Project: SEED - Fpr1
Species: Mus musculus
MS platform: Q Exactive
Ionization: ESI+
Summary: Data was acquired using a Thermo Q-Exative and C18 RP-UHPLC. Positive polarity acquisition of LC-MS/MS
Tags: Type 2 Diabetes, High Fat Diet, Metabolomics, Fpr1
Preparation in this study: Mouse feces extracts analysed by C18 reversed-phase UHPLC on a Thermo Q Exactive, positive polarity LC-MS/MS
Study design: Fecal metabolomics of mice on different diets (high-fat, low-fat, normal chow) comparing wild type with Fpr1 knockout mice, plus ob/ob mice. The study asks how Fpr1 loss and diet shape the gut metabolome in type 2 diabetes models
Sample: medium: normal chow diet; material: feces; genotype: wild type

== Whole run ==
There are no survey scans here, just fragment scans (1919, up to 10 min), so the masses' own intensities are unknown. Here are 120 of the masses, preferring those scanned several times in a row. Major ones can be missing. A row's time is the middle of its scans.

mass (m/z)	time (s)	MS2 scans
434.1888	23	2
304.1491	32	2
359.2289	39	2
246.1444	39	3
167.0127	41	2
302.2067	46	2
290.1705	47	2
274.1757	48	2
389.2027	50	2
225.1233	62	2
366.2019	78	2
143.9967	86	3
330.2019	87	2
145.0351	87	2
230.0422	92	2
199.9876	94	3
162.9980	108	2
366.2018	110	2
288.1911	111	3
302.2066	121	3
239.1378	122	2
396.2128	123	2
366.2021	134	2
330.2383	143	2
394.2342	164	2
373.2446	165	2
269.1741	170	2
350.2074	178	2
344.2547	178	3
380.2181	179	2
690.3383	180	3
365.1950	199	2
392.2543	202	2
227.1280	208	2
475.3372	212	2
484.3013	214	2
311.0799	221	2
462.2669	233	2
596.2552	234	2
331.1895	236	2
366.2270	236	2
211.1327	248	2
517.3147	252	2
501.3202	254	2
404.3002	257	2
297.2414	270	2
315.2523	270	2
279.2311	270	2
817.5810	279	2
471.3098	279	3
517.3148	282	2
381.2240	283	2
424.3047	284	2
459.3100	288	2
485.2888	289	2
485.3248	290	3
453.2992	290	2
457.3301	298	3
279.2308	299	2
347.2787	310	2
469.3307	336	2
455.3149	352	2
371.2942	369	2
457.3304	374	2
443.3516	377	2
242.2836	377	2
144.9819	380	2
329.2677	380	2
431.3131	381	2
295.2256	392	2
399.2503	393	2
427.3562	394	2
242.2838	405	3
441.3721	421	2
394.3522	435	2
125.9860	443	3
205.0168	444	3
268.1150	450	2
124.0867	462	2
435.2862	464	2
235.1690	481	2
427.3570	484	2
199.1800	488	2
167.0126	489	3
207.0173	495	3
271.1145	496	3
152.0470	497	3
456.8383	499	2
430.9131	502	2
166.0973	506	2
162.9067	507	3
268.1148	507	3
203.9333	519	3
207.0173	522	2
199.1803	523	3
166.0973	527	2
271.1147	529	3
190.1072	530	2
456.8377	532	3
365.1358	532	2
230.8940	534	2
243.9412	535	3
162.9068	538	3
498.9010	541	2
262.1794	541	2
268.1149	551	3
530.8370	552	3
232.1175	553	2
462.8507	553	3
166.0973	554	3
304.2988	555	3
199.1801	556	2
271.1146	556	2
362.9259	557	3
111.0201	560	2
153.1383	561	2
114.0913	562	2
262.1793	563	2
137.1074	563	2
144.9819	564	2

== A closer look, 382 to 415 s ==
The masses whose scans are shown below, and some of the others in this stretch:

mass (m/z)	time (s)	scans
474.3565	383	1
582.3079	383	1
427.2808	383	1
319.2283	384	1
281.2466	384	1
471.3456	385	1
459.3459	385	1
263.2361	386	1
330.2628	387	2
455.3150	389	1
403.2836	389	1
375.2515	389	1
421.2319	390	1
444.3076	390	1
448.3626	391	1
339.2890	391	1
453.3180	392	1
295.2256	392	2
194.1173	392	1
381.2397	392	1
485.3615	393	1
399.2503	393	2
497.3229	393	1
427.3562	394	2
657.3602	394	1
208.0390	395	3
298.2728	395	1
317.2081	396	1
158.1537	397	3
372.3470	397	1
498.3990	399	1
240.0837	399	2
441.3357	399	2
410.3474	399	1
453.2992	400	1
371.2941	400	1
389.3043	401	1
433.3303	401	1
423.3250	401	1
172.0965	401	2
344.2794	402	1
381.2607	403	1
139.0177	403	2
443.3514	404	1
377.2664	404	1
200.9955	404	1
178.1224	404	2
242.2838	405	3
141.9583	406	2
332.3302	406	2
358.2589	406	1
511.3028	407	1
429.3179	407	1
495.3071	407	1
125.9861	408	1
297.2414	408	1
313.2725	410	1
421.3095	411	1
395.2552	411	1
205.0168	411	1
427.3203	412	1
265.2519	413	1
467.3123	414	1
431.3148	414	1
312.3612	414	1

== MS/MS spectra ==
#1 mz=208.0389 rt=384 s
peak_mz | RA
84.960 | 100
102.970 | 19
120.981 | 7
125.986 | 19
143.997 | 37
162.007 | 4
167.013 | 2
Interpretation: Likely calcium adduct ion: CaC7H10N3O2+.

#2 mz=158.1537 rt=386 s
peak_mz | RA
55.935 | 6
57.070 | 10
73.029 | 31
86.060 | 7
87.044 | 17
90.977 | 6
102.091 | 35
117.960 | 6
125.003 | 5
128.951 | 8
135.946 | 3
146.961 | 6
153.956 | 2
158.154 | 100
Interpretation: Likely formula C9H19NO ([M+H]+, ion C9H20NO+).

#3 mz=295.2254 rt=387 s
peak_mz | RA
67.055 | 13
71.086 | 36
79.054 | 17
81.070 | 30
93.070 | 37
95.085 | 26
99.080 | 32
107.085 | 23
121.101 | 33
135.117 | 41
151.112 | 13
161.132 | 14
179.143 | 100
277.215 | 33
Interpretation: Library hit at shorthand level: FA 18:3;O | C18H30O3 | [M+H]+. The places of the oxygens and of any double bond are not determined. Class: fatty acid.
Assigned peaks: 67.055: C5H7+; 71.086: C5H11+; 79.054: C6H7+; 81.070: C6H9+; 93.070: C7H9+; 95.085: C7H11+; 99.080: C6H11O+ (loss of C12H20O2); 107.085: C8H11+ (loss of C10H20O3); 121.101: C9H13+ (loss of C9H18O3); 135.117: C10H15+ (loss of C8H16O3); 151.112: C10H15O+ (loss of C8H16O2); 161.132: C12H17+ (loss of C6H14O3); 179.143: C12H19O+ (loss of C6H12O2); 277.215: C18H29O2+ (loss of H2O)

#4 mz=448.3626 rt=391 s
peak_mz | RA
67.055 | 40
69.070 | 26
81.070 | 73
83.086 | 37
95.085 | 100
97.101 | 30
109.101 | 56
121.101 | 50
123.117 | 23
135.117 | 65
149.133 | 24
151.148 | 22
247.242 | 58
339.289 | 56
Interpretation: [M+NH4]+ of C24H46O6; a weak lead is Diglyceryl monooleate, CCCCCCCCC=CCCCCCCCC(=O)OCC(O)COCC(O)CO or something close to it. Likely class: Glycerolipids.
Assigned peaks: 67.055: C5H7+; 69.070: C5H9+; 81.070: C6H9+; 83.086: C6H11+; 95.085: C7H11+; 97.101: C7H13+; 109.101: C8H13+; 121.101: C9H13+; 123.117: C9H15+; 135.117: C10H15+; 149.133: C11H17+; 151.148: C11H19+; 339.289: C21H39O3+
Structure candidates for C24H46O6 [M+NH4]+, most likely first: Diglyceryl monooleate, CCCCCCCCC=CCCCCCCCC(=O)OCC(O)COCC(O)CO, p=0.28; [2-(2,3-dihydroxypropoxy)-3-hydroxypropyl] octadec-9-enoate, CCCCCCCCC=CCCCCCCCC(=O)OCC(CO)OCC(O)CO, p=0.09; CCCCCCCCC=CCCCCCCCC(=O)OC(CO)COCC(O)CO, p=0.06; other, p=0.57

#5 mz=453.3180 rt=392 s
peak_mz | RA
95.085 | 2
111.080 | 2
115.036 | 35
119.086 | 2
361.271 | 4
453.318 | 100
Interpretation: Comes out with scan 4, and together they fit one molecule, C24H46O6, as [M+NH4]+ there and [M+Na]+ here. That would make the ion C24H46NaO6+.
Assigned peaks: 95.085: C7H11+; 111.080: C7H11O+; 115.036: C3H8NaO3+; 119.086: C9H11+; 361.271: C21H38NaO3+ (loss of C3H8O3); 453.318: C24H46NaO6+ precursor

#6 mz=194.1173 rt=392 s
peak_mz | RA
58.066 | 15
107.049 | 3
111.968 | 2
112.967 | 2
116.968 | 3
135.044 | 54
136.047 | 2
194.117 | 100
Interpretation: [M]+ of C11H16NO2; best candidate, uncertain: (4-carboxyphenyl)methyl-trimethylazanium, C[N+](C)(C)Cc1ccc(C(=O)O)cc1.
Assigned peaks: 58.066: C3H8N+ (loss of C8H8O2); 107.049: C7H7O+ (loss of C4H9NO); 135.044: C8H7O2+ (loss of C3H9N); 194.117: C11H16NO2+ precursor
Structure candidates for C11H16NO2 [M]+, most likely first: (4-carboxyphenyl)methyl-trimethylazanium, C[N+](C)(C)Cc1ccc(C(=O)O)cc1, p=0.58; (3-carboxyphenyl)methyl-trimethylazanium, C[N+](C)(C)Cc1cccc(C(=O)O)c1, p=0.06; other, p=0.36

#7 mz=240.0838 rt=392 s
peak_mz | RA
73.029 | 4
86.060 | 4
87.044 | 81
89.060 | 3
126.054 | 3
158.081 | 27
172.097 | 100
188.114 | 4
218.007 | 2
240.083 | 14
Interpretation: Best ion formula, uncertain: C9H15NNaO5+. Another ion of the same compound would help confirm this.
Assigned peaks: 73.029: C3H5O2+ (loss of C6H10NNaO3); 86.060: C4H8NO+ (loss of C5H7NaO4); 87.044: C4H7O2+ (loss of C5H8NNaO3); 158.081: C7H12NO3+ (loss of C2H3NaO2); 172.097: C8H14NO3+ (loss of CHNaO2); 240.083: C9H15NNaO5+ precursor

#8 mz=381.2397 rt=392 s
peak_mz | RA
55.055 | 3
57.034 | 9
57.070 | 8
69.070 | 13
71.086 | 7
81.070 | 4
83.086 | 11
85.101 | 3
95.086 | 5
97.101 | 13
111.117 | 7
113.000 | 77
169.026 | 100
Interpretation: Best ion formula, uncertain: C18H38O6P+. Another ion of the same compound would help confirm this.
Assigned peaks: 57.034: C3H5O+; 57.070: C4H9+; 69.070: C5H9+; 71.086: C5H11+; 83.086: C6H11+; 95.086: C7H11+; 97.101: C7H13+; 111.117: C8H15+; 113.000: CH6O4P+; 169.026: C4H10O5P+

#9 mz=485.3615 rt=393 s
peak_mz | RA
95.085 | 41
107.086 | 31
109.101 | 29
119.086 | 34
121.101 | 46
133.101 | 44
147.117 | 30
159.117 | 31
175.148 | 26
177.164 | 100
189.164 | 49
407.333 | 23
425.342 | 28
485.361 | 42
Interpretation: Ion formula C31H49O4+; adduct and structure open. Likely class: Prenol lipids.
Assigned peaks: 95.085: C7H11+; 107.086: C8H11+; 109.101: C8H13+; 119.086: C9H11+; 121.101: C9H13+; 133.101: C10H13+; 147.117: C11H15+; 159.117: C12H15+; 175.148: C13H19+; 177.164: C13H21+; 189.164: C14H21+; 407.333: C29H43O+ (loss of C2H6O3); 425.342: C29H45O2+ (loss of C2H4O2); 485.361: C31H49O4+ precursor

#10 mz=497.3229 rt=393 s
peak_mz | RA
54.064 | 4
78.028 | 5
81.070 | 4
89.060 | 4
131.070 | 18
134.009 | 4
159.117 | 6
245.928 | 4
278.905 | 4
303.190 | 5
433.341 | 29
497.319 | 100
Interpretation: Small ions: 159.117 C12H15+, 131.070 C6H11O3+, 89.060 C4H9O2+, 81.070 C6H9+. Ranked ion formulas (unconfirmed): C26H45N2O7+ 0.10. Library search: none.

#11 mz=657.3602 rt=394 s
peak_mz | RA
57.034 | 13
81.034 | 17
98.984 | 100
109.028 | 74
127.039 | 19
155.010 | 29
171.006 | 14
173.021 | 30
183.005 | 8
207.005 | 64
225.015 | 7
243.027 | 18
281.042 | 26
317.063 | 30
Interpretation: Small ions: 127.039 C6H7O3+, 109.028 C6H5O2+, 81.034 C5H5O+, 57.034 C3H5O+. Ranked ion formulas (unconfirmed): C30H58O13P+ 0.22. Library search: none.

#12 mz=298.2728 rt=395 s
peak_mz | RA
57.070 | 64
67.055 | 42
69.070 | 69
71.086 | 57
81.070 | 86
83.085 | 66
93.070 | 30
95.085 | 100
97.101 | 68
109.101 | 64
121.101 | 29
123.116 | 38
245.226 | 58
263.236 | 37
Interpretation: Ion formula C18H36NO2+; adduct and structure open.
Assigned peaks: 57.070: C4H9+; 67.055: C5H7+; 69.070: C5H9+; 71.086: C5H11+; 81.070: C6H9+; 83.085: C6H11+; 93.070: C7H9+; 95.085: C7H11+; 97.101: C7H13+; 109.101: C8H13+ (loss of C10H23NO2); 121.101: C9H13+; 123.116: C9H15+ (loss of C9H21NO2); 245.226: C18H29+ (loss of 2 H2O + NH3); 263.236: C18H31O+ (loss of H2O + NH3)

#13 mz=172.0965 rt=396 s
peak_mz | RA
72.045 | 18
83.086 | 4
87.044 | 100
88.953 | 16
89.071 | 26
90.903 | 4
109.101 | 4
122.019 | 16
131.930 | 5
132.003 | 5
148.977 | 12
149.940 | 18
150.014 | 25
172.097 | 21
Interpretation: Best ion formula, uncertain: C8H14NO3+.
Assigned peaks: 72.045: C3H6NO+ (loss of C5H8O2); 87.044: C4H7O2+ (loss of C4H7NO); 172.097: C8H14NO3+ precursor

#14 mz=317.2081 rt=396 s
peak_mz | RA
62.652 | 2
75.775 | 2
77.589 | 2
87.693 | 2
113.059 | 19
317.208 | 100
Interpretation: Elutes with scan 3, and together they fit one molecule, C18H30O3, as [M+H]+ there and [M+Na]+ here. The ion is then C18H30NaO3+.
Assigned peaks: 113.059: C6H9O2+; 317.208: C18H30NaO3+ precursor

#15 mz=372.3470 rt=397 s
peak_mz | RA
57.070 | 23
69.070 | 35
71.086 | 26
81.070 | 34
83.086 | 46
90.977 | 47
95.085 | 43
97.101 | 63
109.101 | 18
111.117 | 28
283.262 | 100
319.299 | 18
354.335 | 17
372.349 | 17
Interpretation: Likely formula C22H42O3 ([M+NH4]+, ion C22H46NO3+).
Assigned peaks: 57.070: C4H9+; 69.070: C5H9+; 71.086: C5H11+; 81.070: C6H9+; 83.086: C6H11+; 95.085: C7H11+; 97.101: C7H13+; 109.101: C8H13+; 111.117: C8H15+; 283.262: C18H35O2+ (loss of C4H11NO); 319.299: C22H39O+ (loss of 2 H2O + NH3); 354.335: C22H44NO2+ (loss of H2O); 372.349: C22H46NO3+ precursor
Structure candidates for C22H42O3 [M+NH4]+, most likely first: 6-heptadecyl-4-hydroxyoxan-2-one, CCCCCCCCCCCCCCCCCC1CC(O)CC(=O)O1, p=0.10; other, p=0.90

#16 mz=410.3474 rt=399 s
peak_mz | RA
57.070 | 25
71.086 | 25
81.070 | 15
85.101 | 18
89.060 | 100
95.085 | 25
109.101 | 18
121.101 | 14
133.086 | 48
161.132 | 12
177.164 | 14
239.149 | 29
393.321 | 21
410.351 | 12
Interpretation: Likely formula C21H44O6 ([M+NH4]+, ion C21H48NO6+). Likely class: Organooxygen compounds.
Assigned peaks: 57.070: C4H9+; 71.086: C5H11+; 81.070: C6H9+; 85.101: C6H13+; 95.085: C7H11+; 109.101: C8H13+; 121.101: C9H13+; 161.132: C12H17+; 177.164: C13H21+; 239.149: C10H23O6+ (loss of C11H25N); 393.321: C21H45O6+ (loss of NH3); 410.351: C21H48NO6+ precursor
Structure candidates for C21H44O6 [M+NH4]+, most likely first: 2-[2-[2-[2-(2-undecoxyethoxy)ethoxy]ethoxy]ethoxy]ethanol, CCCCCCCCCCCOCCOCCOCCOCCOCCO, p=0.21; CCCCCCCCCC(C)OCCOCCOCCOCCOCCO, p=0.13; other, p=0.66

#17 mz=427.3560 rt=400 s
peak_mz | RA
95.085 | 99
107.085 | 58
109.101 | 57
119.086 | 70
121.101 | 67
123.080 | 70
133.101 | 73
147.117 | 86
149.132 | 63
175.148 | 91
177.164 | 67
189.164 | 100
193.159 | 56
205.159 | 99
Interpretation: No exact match. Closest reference: a known compound, CC(=CCCC(C)C1CCC2(C)C3=CCC4C(C)(C)C(=O)CCC4(C)C3CCC12C)C(=O)O ([M+H]+ 455.3520), shifted by -27.9949 (-CO). Formula C29H46O2, [M+H]+. The scaffold is a hypothesis.
Assigned peaks: 95.085: C7H11+; 107.085: C8H11+; 109.101: C8H13+; 119.086: C9H11+; 121.101: C9H13+; 123.080: C8H11O+; 133.101: C10H13+; 147.117: C11H15+; 149.132: C11H17+; 175.148: C13H19+; 177.164: C13H21+; 189.164: C14H21+; 193.159: C13H21O+; 205.159: C14H21O+

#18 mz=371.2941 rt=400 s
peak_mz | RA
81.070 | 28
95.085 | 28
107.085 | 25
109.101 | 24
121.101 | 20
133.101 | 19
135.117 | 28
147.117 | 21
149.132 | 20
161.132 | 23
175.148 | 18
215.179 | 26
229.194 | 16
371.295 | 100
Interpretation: Ion formula C25H39O2+; adduct and structure open. Likely class: Steroids and steroid derivatives.
Assigned peaks: 81.070: C6H9+; 95.085: C7H11+; 107.085: C8H11+; 109.101: C8H13+; 121.101: C9H13+; 133.101: C10H13+; 135.117: C10H15+; 147.117: C11H15+; 149.132: C11H17+; 161.132: C12H17+; 175.148: C13H19+ (loss of C12H20O2); 215.179: C16H23+ (loss of C9H16O2); 229.194: C17H25+ (loss of C8H14O2); 371.295: C25H39O2+ precursor

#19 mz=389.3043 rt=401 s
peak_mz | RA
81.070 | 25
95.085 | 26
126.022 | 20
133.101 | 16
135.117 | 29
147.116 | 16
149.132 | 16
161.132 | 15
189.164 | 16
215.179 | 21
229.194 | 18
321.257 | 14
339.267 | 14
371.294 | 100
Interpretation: Ion formula C25H41O3+; adduct and structure open. Likely class: Steroids and steroid derivatives.
Assigned peaks: 81.070: C6H9+; 95.085: C7H11+; 133.101: C10H13+; 135.117: C10H15+; 147.116: C11H15+; 149.132: C11H17+; 161.132: C12H17+; 189.164: C14H21+; 215.179: C16H23+ (loss of C9H18O3); 229.194: C17H25+ (loss of C8H16O3); 321.257: C24H33+; 339.267: C24H35O+; 371.294: C25H39O2+ (loss of H2O)

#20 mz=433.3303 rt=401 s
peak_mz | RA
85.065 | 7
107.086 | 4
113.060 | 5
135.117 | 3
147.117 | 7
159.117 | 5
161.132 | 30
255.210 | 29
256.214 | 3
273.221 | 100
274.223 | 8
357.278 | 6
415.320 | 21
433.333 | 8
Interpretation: [M+H]+ of C27H44O4; a weak lead is Barbourgenin, CC1C2C(CC3C4CCC5CC(O)CCC5(C)C4CCC32C)OC12CCC(CO)CO2 or something close to it.
Assigned peaks: 85.065: C5H9O+; 113.060: C6H9O2+; 147.117: C11H15+; 159.117: C12H15+; 161.132: C12H17+; 255.210: C19H27+ (loss of C8H18O4); 273.221: C19H29O+ (loss of C8H16O3); 357.278: C24H37O2+ (loss of C3H8O2); 415.320: C27H43O3+ (loss of H2O); 433.333: C27H45O4+ precursor

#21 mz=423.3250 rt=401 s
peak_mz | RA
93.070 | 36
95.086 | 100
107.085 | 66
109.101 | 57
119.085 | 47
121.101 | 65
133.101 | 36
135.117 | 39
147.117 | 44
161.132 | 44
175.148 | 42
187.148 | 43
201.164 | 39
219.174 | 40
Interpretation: Ion formula C29H43O2+; adduct and structure open. Likely class: Prenol lipids.
Assigned peaks: 93.070: C7H9+; 95.086: C7H11+; 107.085: C8H11+; 109.101: C8H13+; 119.085: C9H11+; 121.101: C9H13+; 133.101: C10H13+; 135.117: C10H15+; 147.117: C11H15+; 161.132: C12H17+; 175.148: C13H19+; 187.148: C14H19+; 201.164: C15H21+; 219.174: C15H23O+

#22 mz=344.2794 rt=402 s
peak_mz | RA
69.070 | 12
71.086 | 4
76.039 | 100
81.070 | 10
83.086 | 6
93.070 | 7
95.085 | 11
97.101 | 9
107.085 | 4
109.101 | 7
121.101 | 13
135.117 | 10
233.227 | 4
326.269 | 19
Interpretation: Ion formula C19H38NO4+; adduct and structure open. Likely class: Carboxylic acids and derivatives.
Assigned peaks: 69.070: C5H9+; 76.039: C2H6NO2+; 81.070: C6H9+; 83.086: C6H11+; 93.070: C7H9+; 95.085: C7H11+; 97.101: C7H13+; 109.101: C8H13+; 121.101: C9H13+; 135.117: C10H15+; 326.269: C19H36NO3+ (loss of H2O)

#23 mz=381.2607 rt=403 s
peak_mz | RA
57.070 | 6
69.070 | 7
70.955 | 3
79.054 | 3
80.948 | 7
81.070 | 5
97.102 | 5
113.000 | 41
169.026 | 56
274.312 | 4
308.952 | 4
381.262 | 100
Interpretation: Best ion formula, uncertain: C20H38NaO5+. Another ion of the same compound would help confirm this.

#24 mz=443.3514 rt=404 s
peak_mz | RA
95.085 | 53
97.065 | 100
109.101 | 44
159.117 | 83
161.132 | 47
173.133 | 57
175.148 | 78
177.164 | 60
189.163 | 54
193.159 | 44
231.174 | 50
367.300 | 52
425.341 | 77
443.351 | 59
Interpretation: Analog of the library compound (C=C(C)C1CCC2(C(=O)O)CCC3(C)C(CCC4C5(C)CCC(=O)C(C)(C)C5C(O)CC43C)C12); mass difference -27.9949, -CO. Ion C29H47O3+, neutral C29H46O3. Treat the relationship as a lead only.
Assigned peaks: 95.085: C7H11+; 109.101: C8H13+; 159.117: C12H15+; 161.132: C12H17+; 173.133: C13H17+; 175.148: C13H19+; 177.164: C13H21+; 189.163: C14H21+; 193.159: C13H21O+; 231.174: C16H23O+; 425.341: C29H45O2+ (loss of H2O); 443.351: C29H47O3+ precursor

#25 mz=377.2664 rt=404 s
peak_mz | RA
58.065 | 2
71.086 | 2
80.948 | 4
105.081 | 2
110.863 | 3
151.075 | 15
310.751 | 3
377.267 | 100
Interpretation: [M+H]+ of C23H36O4; best candidate, uncertain: 9'-Carboxy-gamma-chromanol, Cc1c(O)cc2c(c1C)OC(C)(CCCC(C)CCCC(C)C(=O)O)CC2. This scan alone may not settle the call.
Assigned peaks: 71.086: C5H11+; 151.075: C9H11O2+; 377.267: C23H37O4+ precursor
Structure candidates for C23H36O4 [M+H]+, most likely first: 9'-Carboxy-gamma-chromanol, Cc1c(O)cc2c(c1C)OC(C)(CCCC(C)CCCC(C)C(=O)O)CC2, p=0.56; other, p=0.44

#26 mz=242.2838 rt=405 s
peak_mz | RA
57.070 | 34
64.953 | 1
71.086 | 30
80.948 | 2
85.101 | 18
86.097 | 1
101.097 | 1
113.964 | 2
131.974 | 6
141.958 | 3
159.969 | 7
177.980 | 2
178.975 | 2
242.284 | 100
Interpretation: Ion formula C16H36N+; adduct and structure open. Likely class: Organonitrogen compounds.
Assigned peaks: 57.070: C4H9+ (loss of C12H27N); 71.086: C5H11+ (loss of C11H25N); 85.101: C6H13+ (loss of C10H23N); 242.284: C16H36N+ precursor

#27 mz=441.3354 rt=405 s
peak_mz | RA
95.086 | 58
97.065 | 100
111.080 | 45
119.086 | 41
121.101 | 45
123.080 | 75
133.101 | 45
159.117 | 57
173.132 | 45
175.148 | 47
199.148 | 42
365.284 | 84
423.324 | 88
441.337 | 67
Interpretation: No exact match. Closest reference: Alisol B 23-acetate, CC(=O)OC(CC(C)C1=C2CC(O)C3C4(C)CCC(=O)C(C)(C)C4CCC3(C)C2(C)CC1)C1OC1(C)C ([M+H-H2O]+ 497.3625), shifted by -56.0262 (-C3H4O). Ion formula C29H45O3+. Treat the relationship as a lead only.
Assigned peaks: 95.086: C7H11+; 97.065: C6H9O+; 119.086: C9H11+; 121.101: C9H13+; 123.080: C8H11O+; 133.101: C10H13+; 159.117: C12H15+; 173.132: C13H17+; 175.148: C13H19+; 199.148: C15H19+; 365.284: C26H37O+ (loss of C3H8O2); 441.337: C29H45O3+ precursor

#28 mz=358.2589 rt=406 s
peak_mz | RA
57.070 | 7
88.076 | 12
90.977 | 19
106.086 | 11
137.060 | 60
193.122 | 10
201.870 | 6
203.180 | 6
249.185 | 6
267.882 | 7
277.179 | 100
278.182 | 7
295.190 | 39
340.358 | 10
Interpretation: [M+NH4]+ of C19H32O5; a weak lead is COC(=O)CCCCCCCCCCC1(OC)OC(=O)C(C)=C1C or something close to it.
Assigned peaks: 57.070: C4H9+; 137.060: C8H9O2+; 193.122: C12H17O2+; 249.185: C16H25O2+; 277.179: C17H25O3+; 295.190: C17H27O4+

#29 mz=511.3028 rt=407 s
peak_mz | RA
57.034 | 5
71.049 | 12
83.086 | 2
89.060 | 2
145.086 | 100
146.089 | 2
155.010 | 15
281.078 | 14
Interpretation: Best ion formula, uncertain: C24H48O9P+.
Assigned peaks: 57.034: C3H5O+; 71.049: C4H7O+; 145.086: C7H13O3+; 155.010: C3H8O5P+; 281.078: C10H18O7P+

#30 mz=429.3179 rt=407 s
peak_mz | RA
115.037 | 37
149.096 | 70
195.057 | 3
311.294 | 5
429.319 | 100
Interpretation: Best ion formula, uncertain: C22H46NaO6+. This scan alone may not settle the call.
Assigned peaks: 115.037: C3H8NaO3+; 149.096: C10H13O+; 311.294: C20H39O2+; 429.319: C22H46NaO6+ precursor

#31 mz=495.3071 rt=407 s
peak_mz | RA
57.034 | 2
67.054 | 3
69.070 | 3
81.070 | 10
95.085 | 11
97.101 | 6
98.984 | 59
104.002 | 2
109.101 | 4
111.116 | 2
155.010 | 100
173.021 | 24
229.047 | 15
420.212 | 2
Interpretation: Likely formula C24H47O8P ([M+H]+, ion C24H48O8P+). Likely class: Glycerophospholipids.
Assigned peaks: 81.070: C6H9+; 95.085: C7H11+; 97.101: C7H13+; 98.984: H4O4P+; 109.101: C8H13+; 155.010: C3H8O5P+; 173.021: C3H10O6P+; 229.047: C6H14O7P+

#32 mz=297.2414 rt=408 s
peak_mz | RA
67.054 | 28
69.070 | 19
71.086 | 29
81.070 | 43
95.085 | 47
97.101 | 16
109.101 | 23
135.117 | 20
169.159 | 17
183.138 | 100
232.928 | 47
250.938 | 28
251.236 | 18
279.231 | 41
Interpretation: Best ion formula, uncertain: C18H33O3+.
Assigned peaks: 67.054: C5H7+; 69.070: C5H9+; 71.086: C5H11+; 81.070: C6H9+; 95.085: C7H11+; 97.101: C7H13+; 109.101: C8H13+ (loss of C10H20O3); 135.117: C10H15+ (loss of C8H18O3); 169.159: C11H21O+ (loss of C7H12O2); 183.138: C11H19O2+ (loss of C7H14O); 251.236: C17H31O+ (loss of CH2O2); 279.231: C18H31O2+ (loss of H2O)

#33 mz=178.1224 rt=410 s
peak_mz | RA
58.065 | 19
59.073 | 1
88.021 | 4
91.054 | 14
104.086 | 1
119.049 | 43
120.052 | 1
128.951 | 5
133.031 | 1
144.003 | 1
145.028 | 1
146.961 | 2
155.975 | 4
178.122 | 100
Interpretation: Ion formula C11H16NO+; adduct and structure open.
Assigned peaks: 58.065: C3H8N+ (loss of C8H8O); 91.054: C7H7+ (loss of C4H9NO); 119.049: C8H7O+ (loss of C3H9N); 178.122: C11H16NO+ precursor
Structure candidates for C11H16NO [M]+, most likely first: (3-formylphenyl)methyl-trimethylazanium, C[N+](C)(C)Cc1cccc(C=O)c1, p=0.34; (2-formylphenyl)methyl-trimethylazanium, C[N+](C)(C)Cc1ccccc1C=O, p=0.27; trimethyl(phenacyl)azanium, C[N+](C)(C)CC(=O)c1ccccc1, p=0.16; (4-formylphenyl)methyl-trimethylazanium, C[N+](C)(C)Cc1ccc(C=O)cc1, p=0.04; other, p=0.19

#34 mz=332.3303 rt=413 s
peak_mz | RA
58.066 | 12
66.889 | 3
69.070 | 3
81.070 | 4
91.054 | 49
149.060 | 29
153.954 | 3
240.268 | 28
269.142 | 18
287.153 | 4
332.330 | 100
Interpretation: [M]+ of C23H42N: Benzyl-dimethyl-tetradecylammonium, CCCCCCCCCCCCCC[N+](C)(C)Cc1ccccc1, or an isomer much like it. Likely class: Benzene and substituted derivatives.
Assigned peaks: 58.066: C3H8N+; 69.070: C5H9+; 81.070: C6H9+; 91.054: C7H7+; 240.268: C16H34N+ (loss of C7H8); 332.330: C23H42N+ precursor

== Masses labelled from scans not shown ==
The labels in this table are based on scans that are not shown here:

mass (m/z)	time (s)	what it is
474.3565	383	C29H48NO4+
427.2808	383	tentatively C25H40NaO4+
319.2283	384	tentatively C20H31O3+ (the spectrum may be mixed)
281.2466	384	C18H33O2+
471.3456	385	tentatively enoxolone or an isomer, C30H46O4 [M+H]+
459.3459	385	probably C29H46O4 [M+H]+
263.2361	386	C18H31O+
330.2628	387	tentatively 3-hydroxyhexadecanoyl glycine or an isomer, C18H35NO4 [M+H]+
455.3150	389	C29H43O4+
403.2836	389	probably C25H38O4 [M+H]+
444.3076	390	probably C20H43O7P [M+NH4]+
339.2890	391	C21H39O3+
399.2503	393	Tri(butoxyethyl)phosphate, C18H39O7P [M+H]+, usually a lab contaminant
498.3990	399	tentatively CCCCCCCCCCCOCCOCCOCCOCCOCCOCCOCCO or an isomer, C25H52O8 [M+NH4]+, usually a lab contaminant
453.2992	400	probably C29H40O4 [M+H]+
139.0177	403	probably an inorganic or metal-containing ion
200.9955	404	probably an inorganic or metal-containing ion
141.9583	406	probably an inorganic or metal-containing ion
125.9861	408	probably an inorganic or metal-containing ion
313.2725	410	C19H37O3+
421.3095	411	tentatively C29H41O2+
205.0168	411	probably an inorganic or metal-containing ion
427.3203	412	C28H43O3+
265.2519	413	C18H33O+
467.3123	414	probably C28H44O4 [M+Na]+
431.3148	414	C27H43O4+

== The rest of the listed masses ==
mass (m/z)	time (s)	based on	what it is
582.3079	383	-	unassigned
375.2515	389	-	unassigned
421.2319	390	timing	probably [M+Na]+ of the molecule that gives 399.2503 (Tri(butoxyethyl)phosphate), usually a lab contaminant
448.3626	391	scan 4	tentatively Diglyceryl monooleate or an isomer, C24H46O6 [M+NH4]+
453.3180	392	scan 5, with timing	probably [M+Na]+ of the molecule that gives 448.3626 (tentatively Diglyceryl monooleate or an isomer)
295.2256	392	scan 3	putatively FA 18:3;O, C18H30O3 [M+H]+
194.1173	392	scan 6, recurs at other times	tentatively (4-carboxyphenyl)methyl-trimethylazanium, C11H16NO2 [M]+, usually a lab contaminant (perhaps background, or a peak's tail)
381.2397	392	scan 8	tentatively C18H38O6P+
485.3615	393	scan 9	C31H49O4+
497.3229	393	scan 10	unassigned
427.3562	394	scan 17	probably C29H46O2 [M+H]+
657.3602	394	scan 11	unassigned
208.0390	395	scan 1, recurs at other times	probably a calcium adduct ion (perhaps background, or a peak's tail)
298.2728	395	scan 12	C18H36NO2+
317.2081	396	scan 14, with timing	probably [M+Na]+ of the molecule that gives 295.2256 (putatively FA 18:3;O)
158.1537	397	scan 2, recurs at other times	probably C9H19NO [M+H]+ (perhaps background, or a peak's tail)
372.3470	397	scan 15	probably C22H42O3 [M+NH4]+
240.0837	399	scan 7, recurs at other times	tentatively C9H15NNaO5+ (perhaps background, or a peak's tail)
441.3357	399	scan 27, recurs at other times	C29H45O3+ (perhaps background, or a peak's tail)
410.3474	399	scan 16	probably C21H44O6 [M+NH4]+
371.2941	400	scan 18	C25H39O2+
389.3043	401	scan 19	C25H41O3+
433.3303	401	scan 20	tentatively Barbourgenin or an isomer, C27H44O4 [M+H]+
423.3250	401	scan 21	C29H43O2+
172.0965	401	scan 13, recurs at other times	tentatively C8H14NO3+ (perhaps background, or a peak's tail)
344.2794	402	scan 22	C19H38NO4+
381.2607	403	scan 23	tentatively C20H38NaO5+
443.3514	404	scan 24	C29H47O3+
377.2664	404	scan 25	tentatively 9'-Carboxy-gamma-chromanol, C23H36O4 [M+H]+
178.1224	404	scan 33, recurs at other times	C11H16NO+ (perhaps background, or a peak's tail)
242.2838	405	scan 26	C16H36N+
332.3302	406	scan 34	Benzyl-dimethyl-tetradecylammonium or an isomer, C23H42N [M]+, usually a lab contaminant
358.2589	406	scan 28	tentatively COC(=O)CCCCCCCCCCC1(OC)OC(=O)C(C)=C1C or an isomer, C19H32O5 [M+NH4]+
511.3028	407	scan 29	tentatively C24H48O9P+
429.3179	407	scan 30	tentatively C22H46NaO6+
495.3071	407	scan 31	probably C24H47O8P [M+H]+
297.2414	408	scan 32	tentatively C18H33O3+
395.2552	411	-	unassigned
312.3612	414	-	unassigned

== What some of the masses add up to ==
- At 391 s, 2 masses probably come from one molecule, tentatively Diglyceryl monooleate or an isomer (C24H46O6): 448.3626 [M+NH4]+ and 453.3180 [M+Na]+.
- At 392 s, 2 masses probably come from one molecule, putatively FA 18:3;O (C18H30O3): 295.2256 [M+H]+ and 317.2081 [M+Na]+.
- At 393 s, 2 masses probably come from one molecule, Tri(butoxyethyl)phosphate (C18H39O7P), usually a lab contaminant: 399.2503 [M+H]+ and 421.2319 [M+Na]+.